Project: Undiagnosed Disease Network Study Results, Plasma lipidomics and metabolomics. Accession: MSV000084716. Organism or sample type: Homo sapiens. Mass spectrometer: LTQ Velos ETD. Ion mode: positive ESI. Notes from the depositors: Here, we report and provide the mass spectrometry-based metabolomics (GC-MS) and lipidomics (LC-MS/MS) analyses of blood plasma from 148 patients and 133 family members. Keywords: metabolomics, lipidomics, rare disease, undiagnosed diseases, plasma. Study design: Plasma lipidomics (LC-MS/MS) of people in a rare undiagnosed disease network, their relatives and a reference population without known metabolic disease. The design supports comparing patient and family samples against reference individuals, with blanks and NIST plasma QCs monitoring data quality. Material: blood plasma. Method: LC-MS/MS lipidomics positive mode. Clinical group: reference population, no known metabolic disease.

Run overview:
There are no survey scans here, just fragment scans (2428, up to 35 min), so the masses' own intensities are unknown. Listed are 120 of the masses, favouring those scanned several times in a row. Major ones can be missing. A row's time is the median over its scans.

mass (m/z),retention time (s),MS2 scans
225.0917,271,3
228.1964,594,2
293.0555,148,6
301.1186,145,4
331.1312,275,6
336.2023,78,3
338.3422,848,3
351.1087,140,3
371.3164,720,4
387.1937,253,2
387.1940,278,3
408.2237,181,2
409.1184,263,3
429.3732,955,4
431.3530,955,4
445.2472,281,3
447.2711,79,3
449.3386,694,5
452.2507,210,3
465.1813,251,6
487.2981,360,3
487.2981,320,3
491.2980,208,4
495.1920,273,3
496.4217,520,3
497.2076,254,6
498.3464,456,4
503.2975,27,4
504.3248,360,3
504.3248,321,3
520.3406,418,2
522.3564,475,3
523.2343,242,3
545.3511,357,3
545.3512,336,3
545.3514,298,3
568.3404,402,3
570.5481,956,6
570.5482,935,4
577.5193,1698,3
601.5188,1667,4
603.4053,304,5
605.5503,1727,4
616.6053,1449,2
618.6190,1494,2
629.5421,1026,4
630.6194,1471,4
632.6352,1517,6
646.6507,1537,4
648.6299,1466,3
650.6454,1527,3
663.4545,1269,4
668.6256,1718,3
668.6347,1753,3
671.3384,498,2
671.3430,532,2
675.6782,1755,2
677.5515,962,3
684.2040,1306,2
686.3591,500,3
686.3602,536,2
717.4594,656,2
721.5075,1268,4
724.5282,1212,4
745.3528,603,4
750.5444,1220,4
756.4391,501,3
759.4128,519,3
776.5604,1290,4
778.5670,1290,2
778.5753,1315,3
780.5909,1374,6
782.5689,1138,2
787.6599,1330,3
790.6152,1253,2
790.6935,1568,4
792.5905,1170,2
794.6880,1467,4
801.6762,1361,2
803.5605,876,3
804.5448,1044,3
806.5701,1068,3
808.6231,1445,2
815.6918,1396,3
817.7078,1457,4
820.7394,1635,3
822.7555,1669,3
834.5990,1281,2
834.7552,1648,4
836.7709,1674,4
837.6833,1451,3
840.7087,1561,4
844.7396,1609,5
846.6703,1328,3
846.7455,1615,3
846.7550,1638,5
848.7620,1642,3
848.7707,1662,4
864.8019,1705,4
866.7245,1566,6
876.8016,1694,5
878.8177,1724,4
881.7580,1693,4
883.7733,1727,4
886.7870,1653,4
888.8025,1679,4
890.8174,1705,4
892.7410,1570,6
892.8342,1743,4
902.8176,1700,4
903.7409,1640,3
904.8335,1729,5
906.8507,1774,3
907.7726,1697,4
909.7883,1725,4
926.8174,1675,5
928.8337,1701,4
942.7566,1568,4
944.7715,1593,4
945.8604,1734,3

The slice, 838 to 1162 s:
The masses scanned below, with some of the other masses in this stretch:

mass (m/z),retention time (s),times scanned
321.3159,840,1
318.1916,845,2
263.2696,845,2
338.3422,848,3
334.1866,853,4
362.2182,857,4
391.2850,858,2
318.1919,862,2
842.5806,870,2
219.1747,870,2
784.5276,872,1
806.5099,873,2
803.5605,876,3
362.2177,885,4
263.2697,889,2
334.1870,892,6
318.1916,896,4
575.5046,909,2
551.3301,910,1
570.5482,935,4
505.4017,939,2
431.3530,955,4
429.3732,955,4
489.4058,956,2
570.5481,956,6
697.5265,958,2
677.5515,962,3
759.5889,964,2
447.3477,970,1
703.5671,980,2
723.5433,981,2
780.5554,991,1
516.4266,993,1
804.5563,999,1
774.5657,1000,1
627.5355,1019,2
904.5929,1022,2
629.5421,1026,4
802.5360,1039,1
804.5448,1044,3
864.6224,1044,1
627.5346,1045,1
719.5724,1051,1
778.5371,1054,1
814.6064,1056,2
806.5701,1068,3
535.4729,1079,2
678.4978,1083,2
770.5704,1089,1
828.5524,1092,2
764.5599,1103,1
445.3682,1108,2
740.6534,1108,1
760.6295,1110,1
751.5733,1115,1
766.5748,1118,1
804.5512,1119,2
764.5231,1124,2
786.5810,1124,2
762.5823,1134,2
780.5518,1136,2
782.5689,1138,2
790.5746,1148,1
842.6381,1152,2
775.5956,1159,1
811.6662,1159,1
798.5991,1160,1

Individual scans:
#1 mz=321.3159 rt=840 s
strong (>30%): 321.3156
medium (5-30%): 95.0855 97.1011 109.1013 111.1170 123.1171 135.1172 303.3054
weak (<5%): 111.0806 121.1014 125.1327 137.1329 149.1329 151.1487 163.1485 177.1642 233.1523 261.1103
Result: Composition C22H41O+; not identified further. Likely class: Fatty Acyls.
Peaks:
- 95.0855 C7H11+
- 97.1011 C7H13+
- 109.1013 C8H13+
- 111.0806 C7H11O+
- 111.1170 C8H15+
- 121.1014 C9H13+
- 123.1171 C9H15+
- 125.1327 C9H17+
- 135.1172 C10H15+
- 137.1329 C10H17+
- 149.1329 C11H17+
- 151.1487 C11H19+
- 163.1485 C12H19+
- 177.1642 C13H21+
- 303.3054 C22H39+ (H2O lost)
- 321.3156 precursor

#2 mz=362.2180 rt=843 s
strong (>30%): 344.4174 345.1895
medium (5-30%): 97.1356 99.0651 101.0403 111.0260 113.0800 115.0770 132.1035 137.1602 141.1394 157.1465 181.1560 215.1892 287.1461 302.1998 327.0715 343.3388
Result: Composition C17H32NO7+; not identified further. This scan alone may not settle the call.

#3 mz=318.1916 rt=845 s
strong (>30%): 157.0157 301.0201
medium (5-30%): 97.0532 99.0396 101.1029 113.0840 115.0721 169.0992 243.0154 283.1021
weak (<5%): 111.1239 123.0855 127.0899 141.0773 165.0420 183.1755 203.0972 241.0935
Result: Composition C15H28NO6+; not identified further. This scan alone may not settle the call. Some main peaks are unassigned, so the spectrum may be mixed.

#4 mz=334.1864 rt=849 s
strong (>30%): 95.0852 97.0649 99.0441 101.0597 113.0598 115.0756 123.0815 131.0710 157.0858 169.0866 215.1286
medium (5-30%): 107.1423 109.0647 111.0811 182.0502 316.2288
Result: Tentative composition C15H28NO7+. The call may need more than this one scan.
Peaks:
- 95.0852 C7H11+
- 97.0649 C6H9O+
- 99.0441 C5H7O2+
- 101.0597 C5H9O2+
- 109.0647 C7H9O+
- 111.0811 C7H11O+
- 113.0598 C6H9O2+
- 115.0756 C6H11O2+
- 123.0815 C8H11O+
- 131.0710 C6H11O3+
- 157.0858 C8H13O3+
- 169.0866 C9H13O3+
- 215.1286 C11H19O4+

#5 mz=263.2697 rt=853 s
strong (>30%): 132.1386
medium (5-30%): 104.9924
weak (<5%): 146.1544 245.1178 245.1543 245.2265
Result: Tentative composition C14H35N2O2+.
Peaks:
- 132.1386 C7H18NO+

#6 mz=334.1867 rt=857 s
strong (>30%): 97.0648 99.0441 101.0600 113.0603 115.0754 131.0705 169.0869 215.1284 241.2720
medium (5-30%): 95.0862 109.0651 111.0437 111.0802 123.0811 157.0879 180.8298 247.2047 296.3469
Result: Tentative composition C15H28NO7+. The call may need more than this one scan.
Peaks:
- 95.0862 C7H11+
- 97.0648 C6H9O+
- 99.0441 C5H7O2+
- 101.0600 C5H9O2+
- 109.0651 C7H9O+
- 111.0437 C6H7O2+
- 111.0802 C7H11O+
- 113.0603 C6H9O2+
- 115.0754 C6H11O2+
- 123.0811 C8H11O+
- 131.0705 C6H11O3+
- 169.0869 C9H13O3+
- 215.1284 C11H19O4+

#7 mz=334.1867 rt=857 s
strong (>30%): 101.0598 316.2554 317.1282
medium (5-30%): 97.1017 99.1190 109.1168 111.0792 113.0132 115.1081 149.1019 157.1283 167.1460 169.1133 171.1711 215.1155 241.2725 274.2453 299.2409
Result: Low-mass fragments fit 101.0598 C5H9O2+, 97.1017 C7H13+. No confident formula. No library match.

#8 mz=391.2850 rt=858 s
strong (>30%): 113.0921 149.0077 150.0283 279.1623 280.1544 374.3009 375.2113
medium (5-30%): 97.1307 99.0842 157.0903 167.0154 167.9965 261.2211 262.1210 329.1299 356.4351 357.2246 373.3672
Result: Tentative composition C24H39O4+. Some main peaks are unassigned, so the spectrum may be mixed.

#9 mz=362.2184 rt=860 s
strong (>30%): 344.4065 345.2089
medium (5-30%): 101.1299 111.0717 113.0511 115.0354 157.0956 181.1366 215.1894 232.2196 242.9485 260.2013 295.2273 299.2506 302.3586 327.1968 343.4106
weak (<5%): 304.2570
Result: Composition C17H32NO7+; not identified further. This scan alone may not settle the call. Some main peaks are unassigned, so the spectrum may be mixed.

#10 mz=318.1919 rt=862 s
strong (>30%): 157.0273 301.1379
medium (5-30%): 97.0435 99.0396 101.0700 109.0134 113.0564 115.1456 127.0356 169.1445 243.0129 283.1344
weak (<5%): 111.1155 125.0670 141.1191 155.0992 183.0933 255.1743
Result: Composition C15H28NO6+; not identified further. This scan alone may not settle the call. Some main peaks are unassigned, so the spectrum may be mixed.

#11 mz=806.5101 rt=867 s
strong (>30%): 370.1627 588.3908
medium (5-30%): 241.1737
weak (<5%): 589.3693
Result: Likely formula C48H69N3O6 ([M+Na]+, ion C48H69N3NaO6+). Likely class: Benzene and substituted derivatives. This scan alone may not settle the call.
Peaks:
- 370.1627 C19H25NNaO5+
- 588.3908 C35H53N2NaO4+•

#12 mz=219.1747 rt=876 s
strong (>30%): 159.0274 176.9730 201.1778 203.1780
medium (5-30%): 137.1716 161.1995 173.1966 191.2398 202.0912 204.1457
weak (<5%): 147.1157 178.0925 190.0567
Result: Tentative composition C15H23O+. This scan alone may not settle the call. Some main peaks are unassigned, so the spectrum may be mixed.

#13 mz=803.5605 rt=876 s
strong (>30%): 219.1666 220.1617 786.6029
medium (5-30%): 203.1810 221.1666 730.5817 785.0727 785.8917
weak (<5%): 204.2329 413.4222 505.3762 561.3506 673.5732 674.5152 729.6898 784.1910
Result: Tentative composition C48H73N4O6+. The selected precursor is its M+2 isotope peak.

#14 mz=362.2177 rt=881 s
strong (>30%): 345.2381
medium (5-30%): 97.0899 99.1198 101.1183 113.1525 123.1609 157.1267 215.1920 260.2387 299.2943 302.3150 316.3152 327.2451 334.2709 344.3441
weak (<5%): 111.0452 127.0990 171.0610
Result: Composition C17H32NO7+; not identified further. This scan alone may not settle the call. Some main peaks are unassigned, so the spectrum may be mixed.

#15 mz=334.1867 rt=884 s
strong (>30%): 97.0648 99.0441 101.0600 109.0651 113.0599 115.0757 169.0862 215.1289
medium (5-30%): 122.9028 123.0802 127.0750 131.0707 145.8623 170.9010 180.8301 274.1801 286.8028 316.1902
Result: Tentative composition C15H28NO7+. The call may need more than this one scan.
Peaks:
- 97.0648 C6H9O+
- 99.0441 C5H7O2+
- 101.0600 C5H9O2+
- 109.0651 C7H9O+
- 113.0599 C6H9O2+
- 115.0757 C6H11O2+
- 123.0802 C8H11O+
- 127.0750 C7H11O2+
- 131.0707 C6H11O3+
- 169.0862 C9H13O3+
- 215.1289 C11H19O4+

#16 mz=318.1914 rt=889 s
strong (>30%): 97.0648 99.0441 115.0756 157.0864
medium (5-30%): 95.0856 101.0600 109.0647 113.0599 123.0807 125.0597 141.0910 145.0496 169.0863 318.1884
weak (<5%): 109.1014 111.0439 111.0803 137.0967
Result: Likely formula C15H24O6 ([M+NH4]+, ion C15H28NO6+).
Structure candidates for C15H24O6 [M+NH4]+, most likely first:
- 0.11 CC=COC1C(C2COC(C)(C)O2)OC2OC(C)(C)OC21
- 0.89 other
Peaks:
- 95.0856 C7H11+
- 97.0648 C6H9O+
- 99.0441 C5H7O2+
- 101.0600 C5H9O2+
- 109.0647 C7H9O+
- 113.0599 C6H9O2+
- 115.0756 C6H11O2+
- 123.0807 C8H11O+
- 125.0597 C7H9O2+
- 141.0910 C8H13O2+
- 145.0496 C6H9O4+
- 157.0864 C8H13O3+
- 169.0863 C9H13O3+
- 318.1884 precursor

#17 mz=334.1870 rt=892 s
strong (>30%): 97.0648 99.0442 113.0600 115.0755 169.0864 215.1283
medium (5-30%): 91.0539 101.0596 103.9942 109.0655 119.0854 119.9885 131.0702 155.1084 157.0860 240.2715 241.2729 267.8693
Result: Tentative composition C15H28NO7+. The call may need more than this one scan.
Peaks:
- 91.0539 C7H7+
- 97.0648 C6H9O+
- 99.0442 C5H7O2+
- 101.0596 C5H9O2+
- 109.0655 C7H9O+
- 113.0600 C6H9O2+
- 115.0755 C6H11O2+
- 119.0854 C9H11+
- 131.0702 C6H11O3+
- 157.0860 C8H13O3+
- 169.0864 C9H13O3+
- 215.1283 C11H19O4+

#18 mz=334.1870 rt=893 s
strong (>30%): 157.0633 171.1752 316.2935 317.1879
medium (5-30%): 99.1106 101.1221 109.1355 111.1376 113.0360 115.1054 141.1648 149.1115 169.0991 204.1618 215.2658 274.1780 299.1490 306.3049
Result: Losses from the precursor: H2O + NH3 to 299.1490. Low-mass fragments fit 171.1752 C11H23O+. No confident formula. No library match.

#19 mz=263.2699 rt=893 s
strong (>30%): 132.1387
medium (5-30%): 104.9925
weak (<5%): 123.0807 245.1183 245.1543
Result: Tentative composition C14H35N2O2+.
Peaks:
- 132.1387 C7H18NO+

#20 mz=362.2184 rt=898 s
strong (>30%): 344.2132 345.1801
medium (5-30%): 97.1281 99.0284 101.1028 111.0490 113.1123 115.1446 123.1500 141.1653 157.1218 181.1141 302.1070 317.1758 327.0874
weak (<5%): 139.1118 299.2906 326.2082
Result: Tentative composition C17H32NO7+. This scan alone may not settle the call.

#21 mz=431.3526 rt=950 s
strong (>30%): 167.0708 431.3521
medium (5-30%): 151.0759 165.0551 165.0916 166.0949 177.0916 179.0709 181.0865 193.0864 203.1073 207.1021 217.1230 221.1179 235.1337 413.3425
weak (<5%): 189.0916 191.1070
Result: Composition C28H47O3+; not identified further.
Peaks:
- 151.0759 C9H11O2+
- 165.0551 C9H9O3+
- 165.0916 C10H13O2+
- 167.0708 C9H11O3+
- 177.0916 C11H13O2+
- 179.0709 C10H11O3+
- 181.0865 C10H13O3+
- 189.0916 C12H13O2+
- 191.1070 C12H15O2+
- 193.0864 C11H13O3+
- 203.1073 C13H15O2+
- 207.1021 C12H15O3+
- 217.1230 C14H17O2+
- 221.1179 C13H17O3+
- 235.1337 C14H19O3+
- 413.3425 C28H45O2+ (H2O lost)
- 431.3521 precursor

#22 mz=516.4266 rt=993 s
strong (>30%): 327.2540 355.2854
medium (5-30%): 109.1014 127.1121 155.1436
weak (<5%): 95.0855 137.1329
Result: Likely formula C29H54O6 ([M+NH4]+, ion C29H58NO6+). Likely class: Glycerolipids.
Peaks:
- 109.1014 C8H13+
- 127.1121 C8H15O+
- 155.1436 C10H19O+
- 327.2540 C19H35O4+
- 355.2854 C21H39O4+

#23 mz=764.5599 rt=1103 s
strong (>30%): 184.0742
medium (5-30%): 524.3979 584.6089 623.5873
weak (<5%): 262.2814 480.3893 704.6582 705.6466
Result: Level 3: PC O-36:6 | C44H78NO7P | [M+H]+.
Peaks:
- 184.0742 C5H15NO4P+

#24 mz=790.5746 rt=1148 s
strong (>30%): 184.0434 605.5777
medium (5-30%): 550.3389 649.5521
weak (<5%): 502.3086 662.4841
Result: Tentative composition C46H81NO7P+.

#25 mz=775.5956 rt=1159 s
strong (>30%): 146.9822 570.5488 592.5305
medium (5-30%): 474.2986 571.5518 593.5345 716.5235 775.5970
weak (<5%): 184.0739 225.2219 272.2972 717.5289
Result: Tentative composition C42H84N2O8P+. Likely class: Glycerophospholipids. This scan alone may not settle the call.
Peaks:
- 474.2986 C24H45NO6P+
- 570.5488 C35H72NO4+
- 592.5305 C37H70NO4+
- 716.5235 C39H75NO8P+ (C3H9N lost)
- 775.5970 precursor

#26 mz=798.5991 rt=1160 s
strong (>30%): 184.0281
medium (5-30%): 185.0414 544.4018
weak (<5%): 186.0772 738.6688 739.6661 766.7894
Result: Tentative composition C45H85NO8P+. This scan alone may not settle the call.
Peaks:
- 184.0281 C8H9O3P+•

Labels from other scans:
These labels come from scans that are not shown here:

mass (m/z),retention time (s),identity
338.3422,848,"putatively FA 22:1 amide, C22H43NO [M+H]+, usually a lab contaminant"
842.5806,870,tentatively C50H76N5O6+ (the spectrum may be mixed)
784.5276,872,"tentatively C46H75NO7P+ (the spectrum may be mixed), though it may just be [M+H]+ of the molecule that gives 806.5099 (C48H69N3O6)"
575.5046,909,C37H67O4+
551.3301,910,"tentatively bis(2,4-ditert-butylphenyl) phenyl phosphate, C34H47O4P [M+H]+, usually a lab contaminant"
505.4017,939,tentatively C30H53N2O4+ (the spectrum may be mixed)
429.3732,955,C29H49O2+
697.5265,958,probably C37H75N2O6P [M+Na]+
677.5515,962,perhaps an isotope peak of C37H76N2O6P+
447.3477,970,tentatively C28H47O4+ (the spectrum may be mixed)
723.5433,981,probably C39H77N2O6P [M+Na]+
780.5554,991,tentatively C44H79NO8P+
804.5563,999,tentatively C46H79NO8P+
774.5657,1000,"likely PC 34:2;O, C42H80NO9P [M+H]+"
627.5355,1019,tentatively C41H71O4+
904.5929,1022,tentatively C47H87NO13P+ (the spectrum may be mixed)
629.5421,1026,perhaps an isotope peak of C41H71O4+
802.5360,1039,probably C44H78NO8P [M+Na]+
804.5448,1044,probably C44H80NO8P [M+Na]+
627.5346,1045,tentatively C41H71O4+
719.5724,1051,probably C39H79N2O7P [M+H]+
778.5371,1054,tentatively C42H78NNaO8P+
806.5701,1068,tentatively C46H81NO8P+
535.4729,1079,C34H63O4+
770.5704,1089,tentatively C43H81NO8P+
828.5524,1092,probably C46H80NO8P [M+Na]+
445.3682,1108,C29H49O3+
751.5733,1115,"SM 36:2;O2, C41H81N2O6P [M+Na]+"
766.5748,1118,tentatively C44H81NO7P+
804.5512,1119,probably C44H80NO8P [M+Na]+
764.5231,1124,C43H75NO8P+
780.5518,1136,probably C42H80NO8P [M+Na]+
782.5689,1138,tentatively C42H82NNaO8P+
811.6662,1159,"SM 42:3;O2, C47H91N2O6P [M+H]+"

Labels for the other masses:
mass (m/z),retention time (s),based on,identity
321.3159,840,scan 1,C22H41O+
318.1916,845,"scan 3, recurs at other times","probably C15H28NO6+ (the spectrum may be mixed) (perhaps background, or a peak's tail)"
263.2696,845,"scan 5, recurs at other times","tentatively C14H35N2O2+ (perhaps background, or a peak's tail)"
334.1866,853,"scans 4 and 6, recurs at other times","tentatively C15H28NO7+ (perhaps background, or a peak's tail)"
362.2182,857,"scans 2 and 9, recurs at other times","probably C17H32NO7+ (perhaps background, or a peak's tail)"
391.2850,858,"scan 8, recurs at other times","tentatively C24H39O4+ (the spectrum may be mixed) (perhaps background, or a peak's tail)"
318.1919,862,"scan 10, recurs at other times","probably C15H28NO6+ (the spectrum may be mixed) (perhaps background, or a peak's tail)"
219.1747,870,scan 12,tentatively C15H23O+ (the spectrum may be mixed)
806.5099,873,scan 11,probably C48H69N3O6 [M+Na]+
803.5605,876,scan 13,perhaps an isotope peak of C48H73N4O6+
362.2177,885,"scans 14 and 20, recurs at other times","probably C17H32NO7+ (the spectrum may be mixed) (perhaps background, or a peak's tail)"
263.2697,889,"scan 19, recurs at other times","tentatively C14H35N2O2+ (perhaps background, or a peak's tail)"
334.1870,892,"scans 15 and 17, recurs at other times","tentatively C15H28NO7+ (perhaps background, or a peak's tail)"
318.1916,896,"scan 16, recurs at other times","probably C15H24O6 [M+NH4]+ (perhaps background, or a peak's tail)"
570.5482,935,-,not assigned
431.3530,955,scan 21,C28H47O3+
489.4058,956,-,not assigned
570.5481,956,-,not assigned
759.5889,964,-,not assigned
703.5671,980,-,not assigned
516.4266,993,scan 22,probably C29H54O6 [M+NH4]+
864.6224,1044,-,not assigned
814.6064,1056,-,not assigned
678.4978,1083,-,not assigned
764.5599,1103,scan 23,"PC O-36:6, C44H78NO7P [M+H]+"
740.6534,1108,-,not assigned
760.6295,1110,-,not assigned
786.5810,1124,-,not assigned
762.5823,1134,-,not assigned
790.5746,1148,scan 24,tentatively C46H81NO7P+
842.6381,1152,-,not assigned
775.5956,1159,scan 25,tentatively C42H84N2O8P+
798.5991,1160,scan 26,tentatively C45H85NO8P+